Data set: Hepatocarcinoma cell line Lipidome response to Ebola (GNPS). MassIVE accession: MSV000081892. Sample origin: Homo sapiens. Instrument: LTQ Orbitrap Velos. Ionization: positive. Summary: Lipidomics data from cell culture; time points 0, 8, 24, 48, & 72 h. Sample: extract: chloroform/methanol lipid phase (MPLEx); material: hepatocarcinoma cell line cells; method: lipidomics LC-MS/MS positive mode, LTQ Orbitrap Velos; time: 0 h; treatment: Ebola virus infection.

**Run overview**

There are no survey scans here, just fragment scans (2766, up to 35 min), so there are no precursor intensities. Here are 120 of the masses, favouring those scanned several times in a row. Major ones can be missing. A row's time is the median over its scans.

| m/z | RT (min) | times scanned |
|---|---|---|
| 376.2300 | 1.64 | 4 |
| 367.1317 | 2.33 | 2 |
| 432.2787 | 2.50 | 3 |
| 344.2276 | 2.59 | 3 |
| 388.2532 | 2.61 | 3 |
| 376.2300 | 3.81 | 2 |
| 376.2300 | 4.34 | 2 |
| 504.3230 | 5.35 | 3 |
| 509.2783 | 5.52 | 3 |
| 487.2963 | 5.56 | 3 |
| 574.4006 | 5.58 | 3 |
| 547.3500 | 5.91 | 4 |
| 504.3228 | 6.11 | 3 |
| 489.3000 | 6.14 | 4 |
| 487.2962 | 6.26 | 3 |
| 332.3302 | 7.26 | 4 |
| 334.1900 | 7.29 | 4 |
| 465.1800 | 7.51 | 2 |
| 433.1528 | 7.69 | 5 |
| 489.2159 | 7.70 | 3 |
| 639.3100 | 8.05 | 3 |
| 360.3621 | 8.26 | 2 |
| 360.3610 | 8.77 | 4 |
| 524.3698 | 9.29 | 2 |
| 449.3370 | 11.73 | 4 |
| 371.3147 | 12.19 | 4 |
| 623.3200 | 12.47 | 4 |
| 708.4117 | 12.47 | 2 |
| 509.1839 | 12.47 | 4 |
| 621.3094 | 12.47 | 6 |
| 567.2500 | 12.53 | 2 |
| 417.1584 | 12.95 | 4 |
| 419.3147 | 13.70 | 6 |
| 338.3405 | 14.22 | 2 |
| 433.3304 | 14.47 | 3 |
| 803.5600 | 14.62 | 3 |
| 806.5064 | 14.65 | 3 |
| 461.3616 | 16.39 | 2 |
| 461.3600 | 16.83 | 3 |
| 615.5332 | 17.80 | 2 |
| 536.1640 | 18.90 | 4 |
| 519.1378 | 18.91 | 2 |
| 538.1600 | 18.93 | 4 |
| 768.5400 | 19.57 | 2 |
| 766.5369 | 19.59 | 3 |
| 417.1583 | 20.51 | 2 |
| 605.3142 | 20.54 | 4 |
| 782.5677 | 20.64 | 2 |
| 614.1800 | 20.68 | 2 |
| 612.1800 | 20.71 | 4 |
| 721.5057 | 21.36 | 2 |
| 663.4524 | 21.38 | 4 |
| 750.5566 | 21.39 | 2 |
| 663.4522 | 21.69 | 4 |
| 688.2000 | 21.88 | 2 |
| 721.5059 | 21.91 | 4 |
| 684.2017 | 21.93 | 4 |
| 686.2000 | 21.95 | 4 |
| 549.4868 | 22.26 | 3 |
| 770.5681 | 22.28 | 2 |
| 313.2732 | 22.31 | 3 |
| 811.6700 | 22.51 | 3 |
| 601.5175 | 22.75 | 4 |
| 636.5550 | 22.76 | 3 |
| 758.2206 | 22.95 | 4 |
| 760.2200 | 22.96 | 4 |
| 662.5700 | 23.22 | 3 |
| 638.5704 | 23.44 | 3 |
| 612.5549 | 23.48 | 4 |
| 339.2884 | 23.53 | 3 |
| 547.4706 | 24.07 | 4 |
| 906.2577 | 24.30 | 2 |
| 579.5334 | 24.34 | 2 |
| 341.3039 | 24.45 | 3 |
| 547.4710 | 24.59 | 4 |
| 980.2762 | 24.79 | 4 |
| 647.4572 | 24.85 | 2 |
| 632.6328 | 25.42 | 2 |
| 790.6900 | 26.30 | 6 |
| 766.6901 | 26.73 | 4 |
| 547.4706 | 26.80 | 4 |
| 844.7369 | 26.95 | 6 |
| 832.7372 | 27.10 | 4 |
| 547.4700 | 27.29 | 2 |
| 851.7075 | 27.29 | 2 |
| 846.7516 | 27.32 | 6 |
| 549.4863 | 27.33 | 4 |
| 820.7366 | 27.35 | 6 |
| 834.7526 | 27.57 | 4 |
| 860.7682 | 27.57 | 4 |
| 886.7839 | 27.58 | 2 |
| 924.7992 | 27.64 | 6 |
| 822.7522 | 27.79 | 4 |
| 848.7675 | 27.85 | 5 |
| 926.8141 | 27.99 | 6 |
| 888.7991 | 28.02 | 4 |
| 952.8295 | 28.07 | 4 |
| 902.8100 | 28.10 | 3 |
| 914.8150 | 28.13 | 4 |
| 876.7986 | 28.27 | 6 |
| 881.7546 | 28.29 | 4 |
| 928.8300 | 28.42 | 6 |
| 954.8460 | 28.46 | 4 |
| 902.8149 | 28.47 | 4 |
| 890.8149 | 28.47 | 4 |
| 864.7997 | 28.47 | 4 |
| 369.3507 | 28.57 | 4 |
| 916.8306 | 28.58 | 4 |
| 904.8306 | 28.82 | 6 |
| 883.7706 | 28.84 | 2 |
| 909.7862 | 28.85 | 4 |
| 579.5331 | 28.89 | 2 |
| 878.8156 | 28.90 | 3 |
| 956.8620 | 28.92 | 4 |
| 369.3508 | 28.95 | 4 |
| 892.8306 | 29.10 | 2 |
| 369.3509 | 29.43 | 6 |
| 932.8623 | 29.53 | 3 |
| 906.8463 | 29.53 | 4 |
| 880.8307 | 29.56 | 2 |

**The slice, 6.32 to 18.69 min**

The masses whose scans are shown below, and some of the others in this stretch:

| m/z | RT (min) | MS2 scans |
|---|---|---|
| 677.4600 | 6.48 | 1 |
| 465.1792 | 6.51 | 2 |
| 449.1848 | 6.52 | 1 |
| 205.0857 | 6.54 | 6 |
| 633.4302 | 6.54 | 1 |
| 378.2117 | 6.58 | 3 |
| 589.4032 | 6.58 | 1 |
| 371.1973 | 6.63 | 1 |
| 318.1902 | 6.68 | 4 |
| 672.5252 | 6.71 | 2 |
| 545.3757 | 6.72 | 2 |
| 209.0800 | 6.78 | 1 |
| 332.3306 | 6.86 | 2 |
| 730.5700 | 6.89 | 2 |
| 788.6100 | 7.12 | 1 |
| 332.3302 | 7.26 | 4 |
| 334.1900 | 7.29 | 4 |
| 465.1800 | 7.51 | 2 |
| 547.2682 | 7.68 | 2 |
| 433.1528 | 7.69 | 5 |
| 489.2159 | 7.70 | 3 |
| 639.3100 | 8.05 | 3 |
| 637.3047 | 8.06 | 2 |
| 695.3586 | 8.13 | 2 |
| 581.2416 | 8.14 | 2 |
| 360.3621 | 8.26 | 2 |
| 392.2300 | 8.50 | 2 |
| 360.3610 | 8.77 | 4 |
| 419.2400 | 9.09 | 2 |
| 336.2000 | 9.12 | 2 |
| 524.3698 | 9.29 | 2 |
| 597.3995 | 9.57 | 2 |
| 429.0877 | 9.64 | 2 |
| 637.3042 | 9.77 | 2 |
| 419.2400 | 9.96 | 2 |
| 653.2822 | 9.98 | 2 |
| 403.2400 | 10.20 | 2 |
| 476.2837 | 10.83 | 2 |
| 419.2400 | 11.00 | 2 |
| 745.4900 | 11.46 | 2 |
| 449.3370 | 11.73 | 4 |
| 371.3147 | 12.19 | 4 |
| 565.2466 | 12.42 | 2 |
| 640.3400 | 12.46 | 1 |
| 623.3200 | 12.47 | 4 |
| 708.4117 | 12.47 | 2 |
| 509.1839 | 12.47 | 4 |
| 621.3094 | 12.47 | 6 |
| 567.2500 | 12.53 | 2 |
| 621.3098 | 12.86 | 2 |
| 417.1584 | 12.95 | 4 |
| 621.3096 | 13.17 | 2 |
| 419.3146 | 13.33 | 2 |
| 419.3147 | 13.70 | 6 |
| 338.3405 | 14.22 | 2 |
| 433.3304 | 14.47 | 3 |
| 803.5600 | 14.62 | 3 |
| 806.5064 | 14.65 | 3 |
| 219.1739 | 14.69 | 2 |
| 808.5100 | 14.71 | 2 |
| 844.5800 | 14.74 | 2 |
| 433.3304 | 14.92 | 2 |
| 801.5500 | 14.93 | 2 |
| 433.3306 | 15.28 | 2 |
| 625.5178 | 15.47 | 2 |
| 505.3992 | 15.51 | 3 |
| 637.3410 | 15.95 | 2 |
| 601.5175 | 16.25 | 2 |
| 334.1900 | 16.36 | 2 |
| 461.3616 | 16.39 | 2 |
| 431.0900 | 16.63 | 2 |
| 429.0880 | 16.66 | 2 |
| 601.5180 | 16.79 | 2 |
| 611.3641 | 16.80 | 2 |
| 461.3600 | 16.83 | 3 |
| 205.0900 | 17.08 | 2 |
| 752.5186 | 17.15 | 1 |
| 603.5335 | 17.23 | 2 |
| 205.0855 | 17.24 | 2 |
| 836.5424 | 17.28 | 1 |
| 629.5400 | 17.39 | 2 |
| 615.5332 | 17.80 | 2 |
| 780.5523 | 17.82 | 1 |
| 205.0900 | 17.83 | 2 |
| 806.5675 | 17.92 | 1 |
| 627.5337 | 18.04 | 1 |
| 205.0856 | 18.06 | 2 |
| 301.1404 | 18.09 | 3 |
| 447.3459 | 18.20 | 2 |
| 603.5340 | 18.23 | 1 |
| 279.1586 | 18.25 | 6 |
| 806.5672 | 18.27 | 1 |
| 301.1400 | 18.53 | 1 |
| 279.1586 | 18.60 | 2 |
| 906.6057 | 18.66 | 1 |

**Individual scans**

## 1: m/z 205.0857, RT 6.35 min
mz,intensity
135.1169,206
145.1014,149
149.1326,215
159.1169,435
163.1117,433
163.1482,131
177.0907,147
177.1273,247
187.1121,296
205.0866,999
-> Ion formula probably C12H13O3+. This scan alone may not settle the call.

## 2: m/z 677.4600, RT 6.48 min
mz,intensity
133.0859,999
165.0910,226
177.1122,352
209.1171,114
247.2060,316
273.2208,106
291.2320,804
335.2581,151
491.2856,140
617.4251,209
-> Fragments with one fitting formula: 165.0910 C10H13O2+, 133.0859 C6H13O3+. Possible markers: 133.0859 (polyethylene glycol unit). No formula scored well. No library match.

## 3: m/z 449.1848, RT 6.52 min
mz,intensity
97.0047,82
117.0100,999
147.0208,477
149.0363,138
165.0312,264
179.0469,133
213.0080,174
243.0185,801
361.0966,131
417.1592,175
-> Ion formula probably C20H35O7P2+. Confidence 0.58.
Peak formulas, by exact mass:
m/z 97.0047 CH6O3P+
m/z 147.0208 C5H8O3P+
m/z 149.0363 C5H10O3P+
m/z 165.0312 C5H10O4P+
m/z 179.0469 C6H12O4P+
m/z 213.0080 C5H11O5P2+
m/z 243.0185 C6H13O6P2+
m/z 361.0966 C15H23O6P2+ loss of C5H12O
m/z 417.1592 C19H31O6P2+ loss of CH4O

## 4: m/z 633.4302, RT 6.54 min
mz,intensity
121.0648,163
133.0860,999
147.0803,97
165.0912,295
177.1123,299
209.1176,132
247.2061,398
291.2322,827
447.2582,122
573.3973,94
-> Ion formula probably C32H61N2O10+. Confidence 0.57.
Peak formulas, by exact mass:
m/z 121.0648 C8H9O+
m/z 133.0860 C6H13O3+
m/z 147.0803 C10H11O+
m/z 165.0912 C10H13O2+
m/z 177.1123 C8H17O4+
m/z 209.1176 C12H17O3+
m/z 247.2061 C17H27O+
m/z 291.2322 C19H31O2+
m/z 447.2582 C22H39O9+
Candidates for C32H57NO10 [M+NH4]+, with the chance of each:
18% CCCCCCCCCc1ccc(OCCOCCOCCOCCOCCOCCOCCOCCOC(N)=O)cc1 (in silico)
82% other

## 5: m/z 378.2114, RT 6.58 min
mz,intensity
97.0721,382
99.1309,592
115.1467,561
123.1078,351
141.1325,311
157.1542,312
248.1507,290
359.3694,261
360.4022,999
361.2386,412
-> Ion formula probably C17H32NO8+. This scan alone may not settle the call. Much of the strong signal is not assigned to this ion.

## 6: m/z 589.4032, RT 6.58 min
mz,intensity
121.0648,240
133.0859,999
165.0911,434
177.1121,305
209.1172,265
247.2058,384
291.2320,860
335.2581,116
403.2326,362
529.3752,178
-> Ion C30H57N2O9+, likely [M+NH4]+ of C30H53NO9; structure open. This scan alone may not settle the call. Confidence 0.74.
Peak formulas, by exact mass:
m/z 121.0648 C8H9O+
m/z 133.0859 C6H13O3+
m/z 165.0911 C10H13O2+
m/z 177.1121 C8H17O4+
m/z 209.1172 C12H17O3+
m/z 247.2058 C17H27O+
m/z 291.2320 C19H31O2+
m/z 335.2581 C21H35O3+
m/z 403.2326 C20H35O8+

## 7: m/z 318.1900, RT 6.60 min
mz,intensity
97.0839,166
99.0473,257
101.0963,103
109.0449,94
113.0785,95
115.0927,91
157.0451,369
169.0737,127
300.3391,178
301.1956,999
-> Composition C15H28NO6+; not identified further. This scan alone may not settle the call. Much of the strong signal is not assigned to this ion.

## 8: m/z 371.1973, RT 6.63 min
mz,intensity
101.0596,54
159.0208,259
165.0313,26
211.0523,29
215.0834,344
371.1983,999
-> Reads as metal adduct ion. Confidence 0.51.

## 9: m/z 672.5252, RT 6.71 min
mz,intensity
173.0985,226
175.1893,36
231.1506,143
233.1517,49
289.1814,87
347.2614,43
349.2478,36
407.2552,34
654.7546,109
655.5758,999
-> Composition C34H74NO11+; not identified further. This scan alone may not settle the call. Much of the strong signal is not assigned to this ion.

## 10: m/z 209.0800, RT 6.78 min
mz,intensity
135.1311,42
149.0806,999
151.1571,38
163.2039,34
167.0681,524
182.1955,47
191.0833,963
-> Ion formula probably C11H13O4+. This scan alone may not settle the call. Much of the strong signal is not assigned to this ion.

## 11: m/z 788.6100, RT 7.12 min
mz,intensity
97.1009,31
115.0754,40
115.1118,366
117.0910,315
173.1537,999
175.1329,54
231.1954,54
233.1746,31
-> Ion C40H86NO13+, likely [M+NH4]+ of C40H82O13; structure open. Confidence 0.88. Likely class: Organooxygen compounds.
Peak formulas, by exact mass:
m/z 115.0754 C6H11O2+
m/z 115.1118 C7H15O+
m/z 117.0910 C6H13O2+
m/z 173.1537 C10H21O2+
m/z 175.1329 C9H19O3+
m/z 231.1954 C13H27O3+
Candidates for C40H82O13 [M+NH4]+, with the chance of each:
49% CCCCOCC(C)OCC(C)OCC(C)OCC(C)OCC(C)OCC(C)OCC(C)OCC(C)OCC(C)OCC(C)OCC(C)OCC(C)O
15% CCCCOC(C)COC(C)COC(C)COC(C)COC(C)COC(C)COC(C)COC(C)COC(C)COC(C)COC(C)COC(C)CO
36% other

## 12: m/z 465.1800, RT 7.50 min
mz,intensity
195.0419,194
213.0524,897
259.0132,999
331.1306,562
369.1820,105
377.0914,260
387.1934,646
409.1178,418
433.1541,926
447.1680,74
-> Ion formula probably C20H35O8P2+. Confidence 0.61.
Peak formulas, by exact mass:
m/z 195.0419 C6H12O5P+
m/z 259.0132 C6H13O7P2+
m/z 369.1820 C19H30O5P+ loss of CH5O3P
m/z 377.0914 C15H23O7P2+ loss of C5H12O
m/z 409.1178 C16H27O8P2+ loss of C4H8
m/z 433.1541 C19H31O7P2+ loss of CH4O

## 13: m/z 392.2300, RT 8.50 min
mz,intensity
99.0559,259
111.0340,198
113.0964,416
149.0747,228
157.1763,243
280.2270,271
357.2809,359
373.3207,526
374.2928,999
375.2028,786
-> Fragments with one fitting formula: 113.0964 C7H13O+. No formula scored well. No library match.

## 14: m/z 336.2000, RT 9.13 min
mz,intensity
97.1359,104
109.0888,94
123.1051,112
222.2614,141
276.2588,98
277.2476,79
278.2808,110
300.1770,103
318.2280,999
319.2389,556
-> Ion formula probably C15H30NO7+. Another ion of the same compound would help confirm this. Much of the strong signal is not assigned to this ion.

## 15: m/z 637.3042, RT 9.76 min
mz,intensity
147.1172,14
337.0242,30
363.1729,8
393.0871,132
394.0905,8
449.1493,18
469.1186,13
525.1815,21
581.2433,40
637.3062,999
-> Losses from the precursor: C4H8 to 581.2433. Fragments with one fitting formula: 147.1172 C11H15+. Candidate ion formulas, none certain: C33H51O8P2+, score 0.37. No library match.

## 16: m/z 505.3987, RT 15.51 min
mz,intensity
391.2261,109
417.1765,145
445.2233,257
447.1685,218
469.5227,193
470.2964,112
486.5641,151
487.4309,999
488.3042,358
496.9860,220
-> Ion formula probably C30H53N2O4+. This scan alone may not settle the call. Much of the strong signal is not assigned to this ion.

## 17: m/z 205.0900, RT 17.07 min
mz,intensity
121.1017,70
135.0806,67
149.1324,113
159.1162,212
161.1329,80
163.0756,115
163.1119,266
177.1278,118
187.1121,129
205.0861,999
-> No formula scored well. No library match.

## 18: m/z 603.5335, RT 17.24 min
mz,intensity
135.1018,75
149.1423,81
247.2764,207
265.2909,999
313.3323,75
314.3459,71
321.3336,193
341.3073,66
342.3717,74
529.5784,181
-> Ion formula probably C39H71O4+. This scan alone may not settle the call.

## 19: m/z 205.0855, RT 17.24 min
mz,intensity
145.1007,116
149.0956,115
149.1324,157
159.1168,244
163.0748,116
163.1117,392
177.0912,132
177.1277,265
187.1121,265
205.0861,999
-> Ion formula probably C12H13O3+. This spectrum alone may not be enough to confirm it.

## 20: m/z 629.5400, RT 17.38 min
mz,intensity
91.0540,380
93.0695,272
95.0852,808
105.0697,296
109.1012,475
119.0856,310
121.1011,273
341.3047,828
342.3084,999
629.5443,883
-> Ion formula probably C41H71O4+. Confidence 0.86. Likely class: Glycerolipids. What was isolated is the M+2 isotope of that ion.

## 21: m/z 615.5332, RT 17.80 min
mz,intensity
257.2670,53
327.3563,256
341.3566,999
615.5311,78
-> Ion formula probably C40H71O4+. This scan alone may not settle the call. Much of the strong signal is not assigned to this ion.

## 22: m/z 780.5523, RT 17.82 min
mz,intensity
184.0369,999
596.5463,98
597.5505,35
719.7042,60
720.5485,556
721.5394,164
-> Probably PC 36:5, C44H78NO8P, as [M+H]+. Confidence 0.83.
Peak formulas, by exact mass:
m/z 184.0369 C4H11NO5P+
m/z 721.5394 C42H76NO6P+•

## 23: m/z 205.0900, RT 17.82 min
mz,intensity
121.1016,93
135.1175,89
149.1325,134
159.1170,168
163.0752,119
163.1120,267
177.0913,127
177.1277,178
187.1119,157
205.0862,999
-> No formula scored well. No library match.

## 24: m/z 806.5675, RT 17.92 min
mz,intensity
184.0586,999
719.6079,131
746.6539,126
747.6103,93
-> Ion formula probably C46H81NO8P+. This scan alone may not settle the call.

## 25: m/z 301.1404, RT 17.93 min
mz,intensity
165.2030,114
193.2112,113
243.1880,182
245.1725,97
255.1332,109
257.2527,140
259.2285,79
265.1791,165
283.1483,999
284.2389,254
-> Composition C16H22NaO4+; not identified further. Another ion of the same compound would help confirm this. Much of the strong signal is not assigned to this ion.

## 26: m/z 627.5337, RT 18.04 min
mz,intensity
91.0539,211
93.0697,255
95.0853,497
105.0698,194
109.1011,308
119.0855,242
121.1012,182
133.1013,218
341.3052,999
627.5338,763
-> Ion formula probably C41H71O4+.
Peak formulas, by exact mass:
m/z 91.0539 C7H7+
m/z 93.0697 C7H9+
m/z 95.0853 C7H11+
m/z 105.0698 C8H9+
m/z 109.1011 C8H13+
m/z 119.0855 C9H11+
m/z 121.1012 C9H13+
m/z 133.1013 C10H13+
m/z 341.3052 C21H41O3+
m/z 627.5338 precursor

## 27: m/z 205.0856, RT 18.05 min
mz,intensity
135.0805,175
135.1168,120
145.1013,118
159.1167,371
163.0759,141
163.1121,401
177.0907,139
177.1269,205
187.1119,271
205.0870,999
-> Ion formula probably C12H13O3+. This spectrum alone may not be enough to confirm it.

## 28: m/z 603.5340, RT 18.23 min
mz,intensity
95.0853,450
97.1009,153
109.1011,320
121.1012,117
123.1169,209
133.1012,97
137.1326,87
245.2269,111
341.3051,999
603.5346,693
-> Ion C39H71O4+, likely [M+H-H2O]+ of C39H72O5; structure open. Confidence 0.83. Likely class: Glycerolipids.
Peak formulas, by exact mass:
m/z 95.0853 C7H11+
m/z 97.1009 C7H13+
m/z 109.1011 C8H13+
m/z 121.1012 C9H13+
m/z 123.1169 C9H15+
m/z 133.1012 C10H13+
m/z 137.1326 C10H17+
m/z 245.2269 C18H29+
m/z 341.3051 C21H41O3+
m/z 603.5346 precursor

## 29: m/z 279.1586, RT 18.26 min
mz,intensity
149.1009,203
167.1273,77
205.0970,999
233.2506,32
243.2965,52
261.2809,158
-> Composition C16H23O4+; not identified further. This scan alone may not settle the call. Much of the strong signal is not assigned to this ion.

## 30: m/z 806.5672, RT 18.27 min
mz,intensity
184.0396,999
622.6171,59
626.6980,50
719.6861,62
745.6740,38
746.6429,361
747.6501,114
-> Ion C46H81NO8P+, likely [M+H]+ of C46H80NO8P; structure open. Confidence 0.73. Likely class: Glycerophospholipids.
Peak formulas, by exact mass:
m/z 184.0396 C11H6NO2+

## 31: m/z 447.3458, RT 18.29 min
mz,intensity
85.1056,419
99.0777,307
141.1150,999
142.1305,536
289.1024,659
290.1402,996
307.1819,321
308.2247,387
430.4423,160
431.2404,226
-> Ion formula probably C28H47O4+. Much of the strong signal is not assigned to this ion.

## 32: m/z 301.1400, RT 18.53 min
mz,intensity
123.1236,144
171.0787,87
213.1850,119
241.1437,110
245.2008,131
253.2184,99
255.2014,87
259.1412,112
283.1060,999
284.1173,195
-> Composition C16H22NaO4+; not identified further. Another ion of the same compound would help confirm this. Much of the strong signal is not assigned to this ion.

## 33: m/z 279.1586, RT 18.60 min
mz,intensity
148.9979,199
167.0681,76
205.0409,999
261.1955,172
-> Composition C16H23O4+; not identified further. This scan alone may not settle the call. Much of the strong signal is not assigned to this ion.

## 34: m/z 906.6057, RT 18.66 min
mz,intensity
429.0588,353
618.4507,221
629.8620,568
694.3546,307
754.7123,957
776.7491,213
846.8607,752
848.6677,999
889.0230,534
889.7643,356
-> Ion formula probably C47H89NO13P+. This scan alone may not settle the call. Much of the strong signal is not assigned to this ion.

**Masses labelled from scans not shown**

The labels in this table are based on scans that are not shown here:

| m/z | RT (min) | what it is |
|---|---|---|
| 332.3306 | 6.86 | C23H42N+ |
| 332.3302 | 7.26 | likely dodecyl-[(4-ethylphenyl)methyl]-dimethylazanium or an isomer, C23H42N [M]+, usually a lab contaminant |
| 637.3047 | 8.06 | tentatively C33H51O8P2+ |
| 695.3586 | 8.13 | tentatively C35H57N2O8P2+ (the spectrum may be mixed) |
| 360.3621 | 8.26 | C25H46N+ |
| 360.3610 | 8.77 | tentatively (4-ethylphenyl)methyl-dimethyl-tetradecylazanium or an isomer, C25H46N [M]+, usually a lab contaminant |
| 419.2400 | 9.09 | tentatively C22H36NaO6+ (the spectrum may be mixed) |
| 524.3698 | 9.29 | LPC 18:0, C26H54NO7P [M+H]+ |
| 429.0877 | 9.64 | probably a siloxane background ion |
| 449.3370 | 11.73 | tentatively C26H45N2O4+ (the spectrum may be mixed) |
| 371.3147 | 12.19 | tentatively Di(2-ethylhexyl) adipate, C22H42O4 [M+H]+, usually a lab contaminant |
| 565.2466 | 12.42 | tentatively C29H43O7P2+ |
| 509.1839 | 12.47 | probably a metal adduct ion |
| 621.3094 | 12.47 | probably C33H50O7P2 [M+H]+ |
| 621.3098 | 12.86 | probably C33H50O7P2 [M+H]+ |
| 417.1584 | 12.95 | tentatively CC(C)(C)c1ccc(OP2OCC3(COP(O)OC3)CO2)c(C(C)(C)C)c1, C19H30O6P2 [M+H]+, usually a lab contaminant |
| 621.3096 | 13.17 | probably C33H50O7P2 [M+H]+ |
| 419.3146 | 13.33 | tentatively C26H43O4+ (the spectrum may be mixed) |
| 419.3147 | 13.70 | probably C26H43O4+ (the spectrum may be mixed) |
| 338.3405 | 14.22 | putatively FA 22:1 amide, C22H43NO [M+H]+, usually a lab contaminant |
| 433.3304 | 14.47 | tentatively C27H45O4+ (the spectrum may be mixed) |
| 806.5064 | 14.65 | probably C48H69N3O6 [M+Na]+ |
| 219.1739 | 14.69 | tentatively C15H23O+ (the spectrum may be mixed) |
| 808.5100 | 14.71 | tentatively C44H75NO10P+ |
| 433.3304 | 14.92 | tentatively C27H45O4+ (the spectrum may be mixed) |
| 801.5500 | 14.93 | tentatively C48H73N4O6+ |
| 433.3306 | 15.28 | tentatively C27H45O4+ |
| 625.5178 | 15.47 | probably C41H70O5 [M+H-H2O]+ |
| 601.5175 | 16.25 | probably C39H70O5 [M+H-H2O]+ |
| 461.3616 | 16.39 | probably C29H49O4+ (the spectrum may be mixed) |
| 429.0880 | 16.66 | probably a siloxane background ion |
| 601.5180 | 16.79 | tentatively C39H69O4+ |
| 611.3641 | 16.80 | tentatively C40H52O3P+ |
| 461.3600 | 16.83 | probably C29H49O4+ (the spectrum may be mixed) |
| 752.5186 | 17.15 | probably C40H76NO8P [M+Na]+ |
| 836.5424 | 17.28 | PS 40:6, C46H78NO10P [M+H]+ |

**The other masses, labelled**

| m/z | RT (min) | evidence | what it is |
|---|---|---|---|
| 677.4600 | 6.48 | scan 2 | not assigned |
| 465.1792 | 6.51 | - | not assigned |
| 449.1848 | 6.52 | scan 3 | tentatively C20H35O7P2+ |
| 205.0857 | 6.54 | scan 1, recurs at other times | tentatively C12H13O3+ (perhaps background, or a peak's tail) |
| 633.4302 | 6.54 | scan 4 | tentatively C32H61N2O10+ |
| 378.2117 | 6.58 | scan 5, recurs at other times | tentatively C17H32NO8+ (the spectrum may be mixed) (perhaps background, or a peak's tail) |
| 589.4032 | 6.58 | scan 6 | probably C30H53NO9 [M+NH4]+ |
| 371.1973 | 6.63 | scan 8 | probably a metal adduct ion |
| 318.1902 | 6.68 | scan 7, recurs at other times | probably C15H28NO6+ (the spectrum may be mixed) (perhaps background, or a peak's tail) |
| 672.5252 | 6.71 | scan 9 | probably C34H74NO11+ (the spectrum may be mixed) |
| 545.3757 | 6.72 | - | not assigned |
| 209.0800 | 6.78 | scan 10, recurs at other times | tentatively C11H13O4+ (the spectrum may be mixed) (perhaps background, or a peak's tail) |
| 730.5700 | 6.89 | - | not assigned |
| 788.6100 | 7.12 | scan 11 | probably C40H82O13 [M+NH4]+ |
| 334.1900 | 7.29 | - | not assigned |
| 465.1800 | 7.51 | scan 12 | tentatively C20H35O8P2+ |
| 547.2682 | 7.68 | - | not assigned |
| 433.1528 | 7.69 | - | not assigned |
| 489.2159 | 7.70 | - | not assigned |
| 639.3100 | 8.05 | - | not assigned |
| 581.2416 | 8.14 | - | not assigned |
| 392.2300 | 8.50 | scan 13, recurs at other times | not assigned (perhaps background, or a peak's tail) |
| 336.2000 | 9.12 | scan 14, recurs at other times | tentatively C15H30NO7+ (the spectrum may be mixed) (perhaps background, or a peak's tail) |
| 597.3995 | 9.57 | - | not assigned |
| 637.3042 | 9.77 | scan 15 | not assigned |
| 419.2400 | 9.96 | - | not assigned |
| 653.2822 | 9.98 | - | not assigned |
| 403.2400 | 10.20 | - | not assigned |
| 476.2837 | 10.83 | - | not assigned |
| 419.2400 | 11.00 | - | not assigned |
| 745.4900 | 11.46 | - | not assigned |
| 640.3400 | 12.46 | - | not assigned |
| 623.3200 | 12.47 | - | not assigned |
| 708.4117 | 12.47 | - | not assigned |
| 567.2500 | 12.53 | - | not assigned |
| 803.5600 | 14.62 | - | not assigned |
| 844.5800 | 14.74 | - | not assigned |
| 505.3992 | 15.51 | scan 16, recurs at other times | tentatively C30H53N2O4+ (the spectrum may be mixed) (perhaps background, or a peak's tail) |
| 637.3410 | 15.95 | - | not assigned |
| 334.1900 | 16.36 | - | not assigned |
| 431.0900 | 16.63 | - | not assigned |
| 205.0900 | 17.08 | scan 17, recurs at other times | not assigned (perhaps background, or a peak's tail) |
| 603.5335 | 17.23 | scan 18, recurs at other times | tentatively C39H71O4+ (perhaps background, or a peak's tail) |
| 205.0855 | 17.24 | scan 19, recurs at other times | tentatively C12H13O3+ (perhaps background, or a peak's tail) |
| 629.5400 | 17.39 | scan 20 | perhaps an isotope peak of C41H71O4+ |
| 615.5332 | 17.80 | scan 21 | tentatively C40H71O4+ (the spectrum may be mixed) |
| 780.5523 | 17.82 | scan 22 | likely PC 36:5, C44H78NO8P [M+H]+ |
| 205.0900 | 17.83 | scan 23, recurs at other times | not assigned (perhaps background, or a peak's tail) |
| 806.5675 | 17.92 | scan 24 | tentatively C46H81NO8P+ |
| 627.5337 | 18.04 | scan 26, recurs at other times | tentatively C41H71O4+ (perhaps background, or a peak's tail) |
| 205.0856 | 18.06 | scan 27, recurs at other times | tentatively C12H13O3+ (perhaps background, or a peak's tail) |
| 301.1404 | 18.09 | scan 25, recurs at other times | probably C16H22NaO4+ (the spectrum may be mixed) (perhaps background, or a peak's tail) |
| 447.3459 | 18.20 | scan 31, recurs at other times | tentatively C28H47O4+ (the spectrum may be mixed) (perhaps background, or a peak's tail) |
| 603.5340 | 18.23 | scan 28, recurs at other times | probably C39H72O5 [M+H-H2O]+ (perhaps background, or a peak's tail) |
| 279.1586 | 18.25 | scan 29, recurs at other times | probably C16H23O4+ (the spectrum may be mixed) (perhaps background, or a peak's tail) |
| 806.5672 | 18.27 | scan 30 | probably C46H80NO8P [M+H]+ |
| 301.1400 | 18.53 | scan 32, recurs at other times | probably C16H22NaO4+ (the spectrum may be mixed) (perhaps background, or a peak's tail) |
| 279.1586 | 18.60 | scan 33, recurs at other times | probably C16H23O4+ (the spectrum may be mixed) (perhaps background, or a peak's tail) |
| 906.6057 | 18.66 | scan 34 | tentatively C47H89NO13P+ (the spectrum may be mixed) |